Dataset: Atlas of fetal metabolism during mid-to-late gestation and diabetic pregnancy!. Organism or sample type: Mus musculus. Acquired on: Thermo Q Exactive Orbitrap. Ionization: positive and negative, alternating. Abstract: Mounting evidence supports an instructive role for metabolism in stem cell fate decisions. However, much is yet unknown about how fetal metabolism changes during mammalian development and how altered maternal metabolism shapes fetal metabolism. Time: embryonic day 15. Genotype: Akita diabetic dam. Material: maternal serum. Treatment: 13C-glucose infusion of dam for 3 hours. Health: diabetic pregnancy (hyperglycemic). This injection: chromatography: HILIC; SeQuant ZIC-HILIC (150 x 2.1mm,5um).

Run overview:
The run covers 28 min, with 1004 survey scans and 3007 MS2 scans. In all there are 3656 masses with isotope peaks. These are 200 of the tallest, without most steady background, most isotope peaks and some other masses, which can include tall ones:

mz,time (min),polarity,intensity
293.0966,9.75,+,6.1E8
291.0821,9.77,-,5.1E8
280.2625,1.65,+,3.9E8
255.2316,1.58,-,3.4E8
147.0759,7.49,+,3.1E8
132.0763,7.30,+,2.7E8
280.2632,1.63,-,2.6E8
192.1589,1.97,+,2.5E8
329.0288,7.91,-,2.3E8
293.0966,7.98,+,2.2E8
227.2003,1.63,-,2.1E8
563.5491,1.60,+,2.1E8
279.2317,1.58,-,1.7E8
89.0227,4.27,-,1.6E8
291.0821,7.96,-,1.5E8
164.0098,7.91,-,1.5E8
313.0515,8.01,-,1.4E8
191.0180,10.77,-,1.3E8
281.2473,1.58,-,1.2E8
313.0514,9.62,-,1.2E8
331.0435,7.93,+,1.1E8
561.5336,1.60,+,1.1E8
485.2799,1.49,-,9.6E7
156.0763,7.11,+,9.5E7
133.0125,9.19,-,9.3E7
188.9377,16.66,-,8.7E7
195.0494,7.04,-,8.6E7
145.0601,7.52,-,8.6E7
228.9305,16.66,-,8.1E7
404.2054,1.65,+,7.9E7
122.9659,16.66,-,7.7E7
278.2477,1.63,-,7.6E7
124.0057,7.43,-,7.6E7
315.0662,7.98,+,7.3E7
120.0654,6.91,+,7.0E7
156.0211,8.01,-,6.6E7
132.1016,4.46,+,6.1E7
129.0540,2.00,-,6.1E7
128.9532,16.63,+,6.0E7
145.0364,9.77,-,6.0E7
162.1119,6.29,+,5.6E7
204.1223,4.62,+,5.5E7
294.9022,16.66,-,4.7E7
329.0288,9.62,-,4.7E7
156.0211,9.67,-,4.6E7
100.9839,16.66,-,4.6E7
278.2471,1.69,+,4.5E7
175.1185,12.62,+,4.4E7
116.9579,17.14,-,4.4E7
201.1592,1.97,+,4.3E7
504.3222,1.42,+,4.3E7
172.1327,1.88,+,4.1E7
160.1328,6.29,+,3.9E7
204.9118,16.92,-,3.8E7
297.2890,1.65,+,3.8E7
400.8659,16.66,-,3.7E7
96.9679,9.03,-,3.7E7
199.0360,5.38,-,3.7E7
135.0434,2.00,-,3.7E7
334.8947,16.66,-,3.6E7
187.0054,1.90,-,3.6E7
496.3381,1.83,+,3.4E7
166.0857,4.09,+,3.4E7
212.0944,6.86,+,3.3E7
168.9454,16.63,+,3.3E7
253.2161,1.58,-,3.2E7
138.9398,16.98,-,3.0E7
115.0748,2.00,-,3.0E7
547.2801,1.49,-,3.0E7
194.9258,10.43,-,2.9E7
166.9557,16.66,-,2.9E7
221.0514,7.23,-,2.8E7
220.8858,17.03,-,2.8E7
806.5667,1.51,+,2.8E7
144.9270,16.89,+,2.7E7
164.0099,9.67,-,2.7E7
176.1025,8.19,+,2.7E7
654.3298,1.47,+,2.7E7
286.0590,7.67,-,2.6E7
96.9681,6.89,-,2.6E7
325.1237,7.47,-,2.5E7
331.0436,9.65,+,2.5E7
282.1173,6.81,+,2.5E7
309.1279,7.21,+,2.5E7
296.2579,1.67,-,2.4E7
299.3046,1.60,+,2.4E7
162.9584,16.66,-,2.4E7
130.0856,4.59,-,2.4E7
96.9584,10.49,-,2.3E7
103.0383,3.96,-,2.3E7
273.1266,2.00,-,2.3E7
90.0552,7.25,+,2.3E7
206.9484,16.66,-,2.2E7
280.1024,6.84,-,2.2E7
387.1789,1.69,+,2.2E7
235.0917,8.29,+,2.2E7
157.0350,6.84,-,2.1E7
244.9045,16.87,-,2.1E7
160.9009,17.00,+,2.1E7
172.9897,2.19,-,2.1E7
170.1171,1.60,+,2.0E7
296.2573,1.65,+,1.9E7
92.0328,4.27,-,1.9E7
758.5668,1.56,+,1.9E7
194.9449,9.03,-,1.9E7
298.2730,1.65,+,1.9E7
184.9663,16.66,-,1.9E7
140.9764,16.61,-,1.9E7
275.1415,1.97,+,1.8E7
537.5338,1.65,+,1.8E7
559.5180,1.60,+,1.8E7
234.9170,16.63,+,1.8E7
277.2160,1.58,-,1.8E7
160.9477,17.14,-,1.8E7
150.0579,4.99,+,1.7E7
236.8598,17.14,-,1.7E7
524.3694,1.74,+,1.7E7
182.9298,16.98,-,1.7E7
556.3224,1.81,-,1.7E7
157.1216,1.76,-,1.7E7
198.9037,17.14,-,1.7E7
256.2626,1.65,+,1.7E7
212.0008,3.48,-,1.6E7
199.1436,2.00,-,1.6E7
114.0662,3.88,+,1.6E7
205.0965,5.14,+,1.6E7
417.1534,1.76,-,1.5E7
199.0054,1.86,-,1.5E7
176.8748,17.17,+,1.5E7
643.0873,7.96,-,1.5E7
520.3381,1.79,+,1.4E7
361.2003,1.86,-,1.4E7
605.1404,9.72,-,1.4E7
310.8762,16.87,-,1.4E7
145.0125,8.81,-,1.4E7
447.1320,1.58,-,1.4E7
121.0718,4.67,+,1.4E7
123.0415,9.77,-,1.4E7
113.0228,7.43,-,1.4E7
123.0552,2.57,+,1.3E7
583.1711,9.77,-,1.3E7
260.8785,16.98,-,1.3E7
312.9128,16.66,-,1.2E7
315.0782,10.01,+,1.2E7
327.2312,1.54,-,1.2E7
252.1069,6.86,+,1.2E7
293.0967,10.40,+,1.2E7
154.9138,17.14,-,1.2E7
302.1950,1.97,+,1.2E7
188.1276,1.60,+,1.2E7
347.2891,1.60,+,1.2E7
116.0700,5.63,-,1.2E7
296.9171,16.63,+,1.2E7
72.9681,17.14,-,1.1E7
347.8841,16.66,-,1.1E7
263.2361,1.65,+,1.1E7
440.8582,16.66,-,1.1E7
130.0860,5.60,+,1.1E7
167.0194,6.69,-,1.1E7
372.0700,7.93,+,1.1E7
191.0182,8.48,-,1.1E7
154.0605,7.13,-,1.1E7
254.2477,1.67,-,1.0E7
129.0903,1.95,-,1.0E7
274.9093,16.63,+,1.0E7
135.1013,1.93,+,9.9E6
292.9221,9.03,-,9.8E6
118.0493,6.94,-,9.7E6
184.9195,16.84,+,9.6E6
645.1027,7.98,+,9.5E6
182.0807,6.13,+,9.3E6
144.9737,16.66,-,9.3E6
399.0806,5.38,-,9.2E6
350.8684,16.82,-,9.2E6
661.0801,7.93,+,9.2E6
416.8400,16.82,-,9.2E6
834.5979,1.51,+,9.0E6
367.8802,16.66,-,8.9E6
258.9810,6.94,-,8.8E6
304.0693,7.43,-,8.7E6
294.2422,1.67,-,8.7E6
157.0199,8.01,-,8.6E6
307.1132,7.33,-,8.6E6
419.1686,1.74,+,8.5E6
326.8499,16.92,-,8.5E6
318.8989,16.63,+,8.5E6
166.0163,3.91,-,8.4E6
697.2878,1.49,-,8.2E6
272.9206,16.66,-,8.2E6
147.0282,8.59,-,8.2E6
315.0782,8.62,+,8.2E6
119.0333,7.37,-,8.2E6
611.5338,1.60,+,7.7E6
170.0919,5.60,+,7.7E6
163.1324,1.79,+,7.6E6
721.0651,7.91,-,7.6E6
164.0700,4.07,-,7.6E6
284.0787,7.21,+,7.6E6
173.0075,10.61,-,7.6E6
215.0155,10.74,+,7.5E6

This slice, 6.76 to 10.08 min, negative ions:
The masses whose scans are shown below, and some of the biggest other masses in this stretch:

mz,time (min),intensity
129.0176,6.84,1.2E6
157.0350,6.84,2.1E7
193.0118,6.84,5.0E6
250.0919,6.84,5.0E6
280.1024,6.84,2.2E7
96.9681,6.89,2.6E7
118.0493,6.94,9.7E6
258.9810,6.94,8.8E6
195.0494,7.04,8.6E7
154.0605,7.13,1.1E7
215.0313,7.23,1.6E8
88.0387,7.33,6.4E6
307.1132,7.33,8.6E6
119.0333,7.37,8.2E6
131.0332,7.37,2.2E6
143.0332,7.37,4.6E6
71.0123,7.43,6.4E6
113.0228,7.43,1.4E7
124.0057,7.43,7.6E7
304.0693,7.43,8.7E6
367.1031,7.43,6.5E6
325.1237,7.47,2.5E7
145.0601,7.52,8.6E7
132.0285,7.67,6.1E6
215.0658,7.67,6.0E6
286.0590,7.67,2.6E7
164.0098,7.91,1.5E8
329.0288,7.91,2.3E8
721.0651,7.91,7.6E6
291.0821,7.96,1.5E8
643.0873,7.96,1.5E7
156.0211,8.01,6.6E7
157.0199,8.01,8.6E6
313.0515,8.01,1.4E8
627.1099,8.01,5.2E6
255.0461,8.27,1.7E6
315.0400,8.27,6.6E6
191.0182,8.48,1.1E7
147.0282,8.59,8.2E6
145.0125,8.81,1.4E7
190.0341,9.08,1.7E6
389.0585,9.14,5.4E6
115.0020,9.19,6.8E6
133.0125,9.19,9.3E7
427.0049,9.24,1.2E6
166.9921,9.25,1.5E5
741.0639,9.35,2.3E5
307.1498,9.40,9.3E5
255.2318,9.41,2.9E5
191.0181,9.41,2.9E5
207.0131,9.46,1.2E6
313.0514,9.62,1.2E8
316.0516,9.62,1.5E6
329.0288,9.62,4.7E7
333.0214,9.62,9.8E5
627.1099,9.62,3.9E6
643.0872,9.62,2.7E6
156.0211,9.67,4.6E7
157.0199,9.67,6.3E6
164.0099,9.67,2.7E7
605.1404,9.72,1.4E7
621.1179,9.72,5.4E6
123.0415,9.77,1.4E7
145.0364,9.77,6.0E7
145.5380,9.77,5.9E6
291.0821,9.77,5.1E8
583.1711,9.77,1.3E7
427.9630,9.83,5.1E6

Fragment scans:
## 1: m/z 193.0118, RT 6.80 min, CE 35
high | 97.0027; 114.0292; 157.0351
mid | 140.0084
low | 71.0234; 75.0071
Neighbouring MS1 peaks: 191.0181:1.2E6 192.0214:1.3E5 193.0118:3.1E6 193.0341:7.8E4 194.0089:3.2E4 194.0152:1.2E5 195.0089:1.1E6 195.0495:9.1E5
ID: Ion formula C4H6ClN4O3-; adduct and structure open. This ion alone may not settle the call. Some main peaks are unassigned, so the spectrum may be mixed.

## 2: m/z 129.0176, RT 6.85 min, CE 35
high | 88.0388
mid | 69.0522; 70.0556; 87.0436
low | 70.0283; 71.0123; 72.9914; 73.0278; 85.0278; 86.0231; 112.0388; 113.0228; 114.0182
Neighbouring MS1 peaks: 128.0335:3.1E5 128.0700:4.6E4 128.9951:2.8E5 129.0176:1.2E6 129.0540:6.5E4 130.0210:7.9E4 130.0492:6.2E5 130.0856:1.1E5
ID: Best ion formula, uncertain: C5H5O4-. This scan alone may not settle the call. Some main peaks are unassigned, so the spectrum may be mixed.

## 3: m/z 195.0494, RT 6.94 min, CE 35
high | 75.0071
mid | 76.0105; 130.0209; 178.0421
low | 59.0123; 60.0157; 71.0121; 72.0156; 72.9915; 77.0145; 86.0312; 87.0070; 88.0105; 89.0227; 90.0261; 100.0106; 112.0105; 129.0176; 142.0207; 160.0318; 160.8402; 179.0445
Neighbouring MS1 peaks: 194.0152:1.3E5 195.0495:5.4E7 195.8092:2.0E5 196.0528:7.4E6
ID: Ion formula C6H11O7-; adduct and structure open. This scan alone may not settle the call. Some main peaks are unassigned, so the spectrum may be mixed.

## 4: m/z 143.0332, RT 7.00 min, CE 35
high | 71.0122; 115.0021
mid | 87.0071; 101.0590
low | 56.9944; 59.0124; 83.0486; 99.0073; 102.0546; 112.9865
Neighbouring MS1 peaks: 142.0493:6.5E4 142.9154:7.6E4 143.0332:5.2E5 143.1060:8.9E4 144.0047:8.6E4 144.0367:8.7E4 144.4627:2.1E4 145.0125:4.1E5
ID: Best ion formula, uncertain: C6H7O4-. This ion alone may not settle the call. Some main peaks are unassigned, so the spectrum may be mixed.

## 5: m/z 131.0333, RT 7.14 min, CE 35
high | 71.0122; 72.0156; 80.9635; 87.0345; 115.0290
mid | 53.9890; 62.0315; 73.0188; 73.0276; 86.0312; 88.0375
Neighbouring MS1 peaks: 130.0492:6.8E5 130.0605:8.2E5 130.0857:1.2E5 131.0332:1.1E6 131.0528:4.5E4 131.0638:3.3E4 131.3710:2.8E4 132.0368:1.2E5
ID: Best ion formula, uncertain: C5H7O4-. This ion alone may not settle the call. Some main peaks are unassigned, so the spectrum may be mixed.

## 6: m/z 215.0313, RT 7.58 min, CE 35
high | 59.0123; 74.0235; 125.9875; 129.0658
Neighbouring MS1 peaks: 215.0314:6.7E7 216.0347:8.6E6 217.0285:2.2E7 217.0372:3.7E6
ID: Best ion formula, uncertain: C5H12O7P-.

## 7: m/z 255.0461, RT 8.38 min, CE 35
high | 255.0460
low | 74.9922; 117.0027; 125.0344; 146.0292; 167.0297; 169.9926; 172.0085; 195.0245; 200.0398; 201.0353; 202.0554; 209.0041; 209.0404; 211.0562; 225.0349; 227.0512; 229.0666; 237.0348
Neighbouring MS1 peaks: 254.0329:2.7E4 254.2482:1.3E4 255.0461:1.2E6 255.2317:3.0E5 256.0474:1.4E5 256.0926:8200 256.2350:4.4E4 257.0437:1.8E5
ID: Losses from the precursor: CO to 227.0512, CH2O2 to 209.0404.

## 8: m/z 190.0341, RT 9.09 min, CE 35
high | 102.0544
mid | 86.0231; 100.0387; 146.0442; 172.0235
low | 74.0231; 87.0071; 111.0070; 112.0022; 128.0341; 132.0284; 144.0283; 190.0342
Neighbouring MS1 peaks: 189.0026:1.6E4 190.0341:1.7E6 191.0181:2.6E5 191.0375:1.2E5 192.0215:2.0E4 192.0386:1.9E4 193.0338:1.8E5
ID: Best ion formula, uncertain: C6H8NO6-. This spectrum alone may not be enough to confirm it.

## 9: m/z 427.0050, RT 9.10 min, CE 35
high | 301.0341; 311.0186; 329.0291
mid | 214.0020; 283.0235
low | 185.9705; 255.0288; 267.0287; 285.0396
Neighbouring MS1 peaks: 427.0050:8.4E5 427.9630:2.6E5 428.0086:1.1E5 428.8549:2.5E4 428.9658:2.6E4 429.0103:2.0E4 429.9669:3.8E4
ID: Losses from the precursor: H3PO4 to 329.0291. Ranked ion formulas (unconfirmed): C10H13N4O11P2-, score 0.75. The first would be C10H14N4O11P2 as [M-H]-. Assuming C10H13N4O11P2-: assigned ions: 329.0291 C10H10N4O7P-, 301.0341 C9H10N4O6P-, 285.0396 C9H10N4O5P-, 214.0020 C6H5N3O4P-.

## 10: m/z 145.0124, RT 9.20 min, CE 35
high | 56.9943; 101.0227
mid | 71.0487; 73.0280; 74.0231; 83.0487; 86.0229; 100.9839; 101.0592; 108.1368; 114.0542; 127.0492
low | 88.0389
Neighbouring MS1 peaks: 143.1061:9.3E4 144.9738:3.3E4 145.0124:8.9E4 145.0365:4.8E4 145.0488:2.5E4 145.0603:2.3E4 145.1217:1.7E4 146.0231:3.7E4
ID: Ion formula C5H5O5-; adduct and structure open. This scan alone may not settle the call. Some main peaks are unassigned, so the spectrum may be mixed. The spectrum may be mixed.

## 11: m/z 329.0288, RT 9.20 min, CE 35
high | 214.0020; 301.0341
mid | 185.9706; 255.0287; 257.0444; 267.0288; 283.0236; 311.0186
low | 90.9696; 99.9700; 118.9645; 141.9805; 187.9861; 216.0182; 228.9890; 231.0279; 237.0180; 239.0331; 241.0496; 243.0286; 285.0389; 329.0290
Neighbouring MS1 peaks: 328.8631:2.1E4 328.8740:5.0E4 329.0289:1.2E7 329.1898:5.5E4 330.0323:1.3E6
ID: Best ion formula, uncertain: C10H10N4O7P-. This ion alone may not settle the call.
Peaks:
- 329.0290 = C10H10N4O7P- (precursor)
- 311.0186 = C10H8N4O6P- loss of H2O
- 301.0341 = C9H10N4O6P- loss of CO
- 285.0389 = C9H10N4O5P- loss of CO2
- 283.0236 = C9H8N4O5P- loss of CH2O2
- 267.0288 = C9H8N4O4P- loss of CH2O3
- 257.0444 = C8H10N4O4P- loss of C2O3
- 255.0287 = C8H8N4O4P- loss of C2H2O3
- 243.0286 = C7H8N4O4P- loss of C3H2O3
- 231.0279 = C6H8N4O4P- loss of C4H2O3
- 216.0182 = C6H7N3O4P-
- 214.0020 = C6H5N3O4P-
- 187.9861 = C4H3N3O4P-
- 185.9706 = C4HN3O4P-

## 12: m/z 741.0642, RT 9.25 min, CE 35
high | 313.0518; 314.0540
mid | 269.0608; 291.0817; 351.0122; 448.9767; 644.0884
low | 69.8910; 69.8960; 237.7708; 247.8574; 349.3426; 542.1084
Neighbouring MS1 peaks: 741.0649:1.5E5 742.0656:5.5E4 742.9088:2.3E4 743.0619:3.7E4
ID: Ranked ion formulas (unconfirmed): C29H26O21P-, score 0.10.

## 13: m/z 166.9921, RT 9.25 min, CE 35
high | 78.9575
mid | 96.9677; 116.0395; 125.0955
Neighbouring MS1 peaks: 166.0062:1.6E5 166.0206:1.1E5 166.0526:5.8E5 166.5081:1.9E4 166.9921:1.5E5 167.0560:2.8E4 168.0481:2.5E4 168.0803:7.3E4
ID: Likely inorganic or metal-containing ion.

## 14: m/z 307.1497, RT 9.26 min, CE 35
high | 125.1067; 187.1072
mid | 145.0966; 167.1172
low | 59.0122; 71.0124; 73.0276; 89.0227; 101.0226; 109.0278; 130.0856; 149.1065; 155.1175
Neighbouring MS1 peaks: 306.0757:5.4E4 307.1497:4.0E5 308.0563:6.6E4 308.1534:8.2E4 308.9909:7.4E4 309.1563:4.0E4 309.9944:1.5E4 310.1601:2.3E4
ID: C12H23N2O7-; most likely C12H24N2O7 as [M-H]-. No structure assigned.

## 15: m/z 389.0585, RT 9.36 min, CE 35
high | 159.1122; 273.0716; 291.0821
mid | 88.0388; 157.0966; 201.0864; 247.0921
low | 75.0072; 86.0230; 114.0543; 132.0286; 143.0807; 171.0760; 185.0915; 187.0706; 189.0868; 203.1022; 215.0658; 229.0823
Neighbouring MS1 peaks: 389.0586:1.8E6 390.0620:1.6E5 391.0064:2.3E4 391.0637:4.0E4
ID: Best ion formula, uncertain: C10H18N2O12P-.

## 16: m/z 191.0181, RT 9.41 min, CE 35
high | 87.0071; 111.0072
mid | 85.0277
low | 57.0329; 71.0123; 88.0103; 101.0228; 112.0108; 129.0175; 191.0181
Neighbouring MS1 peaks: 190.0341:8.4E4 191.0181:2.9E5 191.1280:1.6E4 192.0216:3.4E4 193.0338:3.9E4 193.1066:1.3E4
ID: Ion formula C6H7O7-; adduct and structure open. This scan alone may not settle the call. Some main peaks are unassigned, so the spectrum may be mixed.

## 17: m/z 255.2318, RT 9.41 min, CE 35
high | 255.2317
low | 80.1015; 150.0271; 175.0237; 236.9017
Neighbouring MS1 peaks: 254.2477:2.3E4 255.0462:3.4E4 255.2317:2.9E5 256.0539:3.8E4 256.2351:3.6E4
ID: Ion formula C16H31O2-; adduct and structure open.

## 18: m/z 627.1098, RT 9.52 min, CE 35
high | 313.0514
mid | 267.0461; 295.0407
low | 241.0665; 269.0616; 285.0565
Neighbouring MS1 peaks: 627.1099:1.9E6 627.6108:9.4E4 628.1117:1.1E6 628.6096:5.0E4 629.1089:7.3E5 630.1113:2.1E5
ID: Possibly a dimer of the ion at 313.0514. Ranked ion formulas (unconfirmed): C26H28O16P-, score 0.68; C27H28ClO15-, score 0.20. The first would be C26H29O16P as [M-H]-.

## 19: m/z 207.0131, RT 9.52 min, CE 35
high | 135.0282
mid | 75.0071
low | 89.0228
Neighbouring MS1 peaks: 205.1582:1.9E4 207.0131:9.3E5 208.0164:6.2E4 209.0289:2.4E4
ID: Best ion formula, uncertain: C6H7O8-. This scan alone may not settle the call. Some main peaks are unassigned, so the spectrum may be mixed.

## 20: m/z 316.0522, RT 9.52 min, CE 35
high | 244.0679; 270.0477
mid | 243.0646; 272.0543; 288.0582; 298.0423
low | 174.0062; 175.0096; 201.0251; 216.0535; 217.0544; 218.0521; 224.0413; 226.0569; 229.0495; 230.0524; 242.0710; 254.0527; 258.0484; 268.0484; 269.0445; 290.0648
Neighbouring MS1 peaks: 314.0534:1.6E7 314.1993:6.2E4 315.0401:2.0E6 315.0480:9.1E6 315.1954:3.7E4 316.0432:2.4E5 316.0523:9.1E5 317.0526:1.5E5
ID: Losses from the precursor: H2O to 298.0423, CO to 288.0582, CH2O2 to 270.0477, C3H2O3 to 230.0524. Ranked ion formulas (unconfirmed): C7H15N3O9P-, score 0.12.

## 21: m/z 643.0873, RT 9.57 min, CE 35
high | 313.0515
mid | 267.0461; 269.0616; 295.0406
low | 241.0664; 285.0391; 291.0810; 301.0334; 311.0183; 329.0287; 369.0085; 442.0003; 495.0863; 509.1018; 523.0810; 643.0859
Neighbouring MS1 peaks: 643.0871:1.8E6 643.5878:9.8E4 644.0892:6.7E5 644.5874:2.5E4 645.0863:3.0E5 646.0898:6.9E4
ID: Ranked ion formulas (unconfirmed): C22H28O20P-, score 0.47; C29H24O15P-, score 0.24; C24H23N2O19-, score 0.20.

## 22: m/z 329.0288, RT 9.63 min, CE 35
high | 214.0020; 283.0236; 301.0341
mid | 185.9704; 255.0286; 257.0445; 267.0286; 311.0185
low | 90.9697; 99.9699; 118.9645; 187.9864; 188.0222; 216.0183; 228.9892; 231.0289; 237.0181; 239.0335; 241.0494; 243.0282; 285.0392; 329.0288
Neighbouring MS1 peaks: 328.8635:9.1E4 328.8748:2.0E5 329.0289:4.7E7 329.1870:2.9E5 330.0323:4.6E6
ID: Best ion formula, uncertain: C16H9O8-. This spectrum alone may not be enough to confirm it.
Peaks:
- 329.0288 = C16H9O8- (precursor)
- 301.0341 = C15H9O7- loss of CO
- 285.0392 = C15H9O6- loss of CO2
- 257.0445 = C14H9O5- loss of C2O3
- 243.0282 = C13H7O5- loss of C3H2O3
- 241.0494 = C14H9O4- loss of C2O4
- 231.0289 = C12H7O5- loss of C4H2O3

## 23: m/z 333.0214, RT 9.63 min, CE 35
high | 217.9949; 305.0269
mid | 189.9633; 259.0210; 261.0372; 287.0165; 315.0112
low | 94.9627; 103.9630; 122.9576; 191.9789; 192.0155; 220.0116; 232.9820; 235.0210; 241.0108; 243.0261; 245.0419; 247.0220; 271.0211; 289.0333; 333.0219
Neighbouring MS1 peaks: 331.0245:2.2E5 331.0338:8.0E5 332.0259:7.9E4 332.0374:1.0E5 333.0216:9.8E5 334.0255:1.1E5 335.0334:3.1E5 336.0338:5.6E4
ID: Losses from the precursor: H2O to 315.0112, CO to 305.0269, CH2O2 to 287.0165, C2H2O3 to 259.0210. Ranked ion formulas (unconfirmed): C8H11F2N2O8S-, score 0.75; C11H13N2O6S2-, score 0.24. Assuming C8H11F2N2O8S-: fragment formulas: 315.0112 C8H9F2N2O7S-, 305.0269 C7H11F2N2O7S-, 289.0333 C7H11F2N2O6S-, 287.0165 C7H9F2N2O6S-, 271.0211 C7H9F2N2O5S-, 259.0210 C6H9F2N2O5S-, 232.9820 C7H3F2N2O3S-.

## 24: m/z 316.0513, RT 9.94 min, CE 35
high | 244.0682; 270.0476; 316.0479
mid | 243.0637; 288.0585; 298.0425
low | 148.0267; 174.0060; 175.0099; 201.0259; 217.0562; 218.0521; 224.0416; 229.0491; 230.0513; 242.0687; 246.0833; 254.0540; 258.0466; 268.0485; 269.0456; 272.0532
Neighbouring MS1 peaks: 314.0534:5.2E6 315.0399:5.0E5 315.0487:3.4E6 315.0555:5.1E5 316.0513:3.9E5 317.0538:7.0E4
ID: Losses from the precursor: H2O to 298.0425, CO to 288.0585, CH2O2 to 270.0476.

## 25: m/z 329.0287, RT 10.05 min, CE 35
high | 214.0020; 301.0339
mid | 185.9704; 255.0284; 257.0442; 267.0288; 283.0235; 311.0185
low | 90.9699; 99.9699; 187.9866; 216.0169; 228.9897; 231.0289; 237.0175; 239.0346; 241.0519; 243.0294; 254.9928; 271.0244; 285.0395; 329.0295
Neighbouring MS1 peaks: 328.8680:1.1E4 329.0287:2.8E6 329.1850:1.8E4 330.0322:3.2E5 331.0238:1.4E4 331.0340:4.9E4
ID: Best ion formula, uncertain: C16H9O8-. This spectrum alone may not be enough to confirm it.
Peaks:
- 329.0295 = C16H9O8- (precursor)
- 301.0339 = C15H9O7- loss of CO
- 285.0395 = C15H9O6- loss of CO2
- 257.0442 = C14H9O5- loss of C2O3
- 243.0294 = C13H7O5- loss of C3H2O3
- 241.0519 = C14H9O4- loss of C2O4
- 231.0289 = C12H7O5- loss of C4H2O3

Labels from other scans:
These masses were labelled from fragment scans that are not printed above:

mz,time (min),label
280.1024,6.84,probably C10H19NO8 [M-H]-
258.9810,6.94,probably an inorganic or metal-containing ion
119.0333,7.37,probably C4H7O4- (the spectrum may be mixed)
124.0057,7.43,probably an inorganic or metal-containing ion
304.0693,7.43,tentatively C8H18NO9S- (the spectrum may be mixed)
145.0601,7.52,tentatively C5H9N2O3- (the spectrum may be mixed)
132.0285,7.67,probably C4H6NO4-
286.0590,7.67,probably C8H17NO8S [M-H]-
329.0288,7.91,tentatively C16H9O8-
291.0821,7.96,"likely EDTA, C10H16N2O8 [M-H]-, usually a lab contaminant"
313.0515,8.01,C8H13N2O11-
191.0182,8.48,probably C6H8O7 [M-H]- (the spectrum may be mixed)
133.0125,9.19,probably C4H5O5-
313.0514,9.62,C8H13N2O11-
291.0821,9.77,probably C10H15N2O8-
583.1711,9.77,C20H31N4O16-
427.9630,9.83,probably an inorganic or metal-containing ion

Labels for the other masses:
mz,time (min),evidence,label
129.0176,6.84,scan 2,tentatively C5H5O4- (the spectrum may be mixed)
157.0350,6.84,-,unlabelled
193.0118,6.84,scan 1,probably C4H6ClN4O3- (the spectrum may be mixed)
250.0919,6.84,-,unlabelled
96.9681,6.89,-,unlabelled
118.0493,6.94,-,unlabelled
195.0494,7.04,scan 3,probably C6H11O7- (the spectrum may be mixed)
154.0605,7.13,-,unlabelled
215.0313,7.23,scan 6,tentatively C5H12O7P-
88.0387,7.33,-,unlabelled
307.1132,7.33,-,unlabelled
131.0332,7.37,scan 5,tentatively C5H7O4- (the spectrum may be mixed)
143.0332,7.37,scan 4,tentatively C6H7O4- (the spectrum may be mixed)
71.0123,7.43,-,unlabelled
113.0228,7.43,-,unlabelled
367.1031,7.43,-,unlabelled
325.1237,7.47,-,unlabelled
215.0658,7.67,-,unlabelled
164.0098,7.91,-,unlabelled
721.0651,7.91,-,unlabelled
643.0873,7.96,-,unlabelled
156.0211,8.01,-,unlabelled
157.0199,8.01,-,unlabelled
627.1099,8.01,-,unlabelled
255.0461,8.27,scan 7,unlabelled
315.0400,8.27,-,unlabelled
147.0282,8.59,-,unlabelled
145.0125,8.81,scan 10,probably C5H5O5- (the spectrum may be mixed)
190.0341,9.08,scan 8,tentatively C6H8NO6-
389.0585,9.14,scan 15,tentatively C10H18N2O12P-
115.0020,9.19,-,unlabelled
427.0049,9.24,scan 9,unlabelled
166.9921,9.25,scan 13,probably an inorganic or metal-containing ion
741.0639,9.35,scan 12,unlabelled
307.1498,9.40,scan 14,probably C12H24N2O7 [M-H]-
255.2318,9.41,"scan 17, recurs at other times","probably C16H31O2- (perhaps background, or a peak's tail)"
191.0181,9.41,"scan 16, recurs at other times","probably C6H7O7- (the spectrum may be mixed) (perhaps background, or a peak's tail)"
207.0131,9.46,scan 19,tentatively C6H7O8- (the spectrum may be mixed)
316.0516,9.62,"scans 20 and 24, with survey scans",probably an isotope peak of 313.0514
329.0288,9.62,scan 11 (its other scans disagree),tentatively C10H10N4O7P-
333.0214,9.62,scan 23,unlabelled
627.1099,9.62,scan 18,unlabelled
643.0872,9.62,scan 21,unlabelled
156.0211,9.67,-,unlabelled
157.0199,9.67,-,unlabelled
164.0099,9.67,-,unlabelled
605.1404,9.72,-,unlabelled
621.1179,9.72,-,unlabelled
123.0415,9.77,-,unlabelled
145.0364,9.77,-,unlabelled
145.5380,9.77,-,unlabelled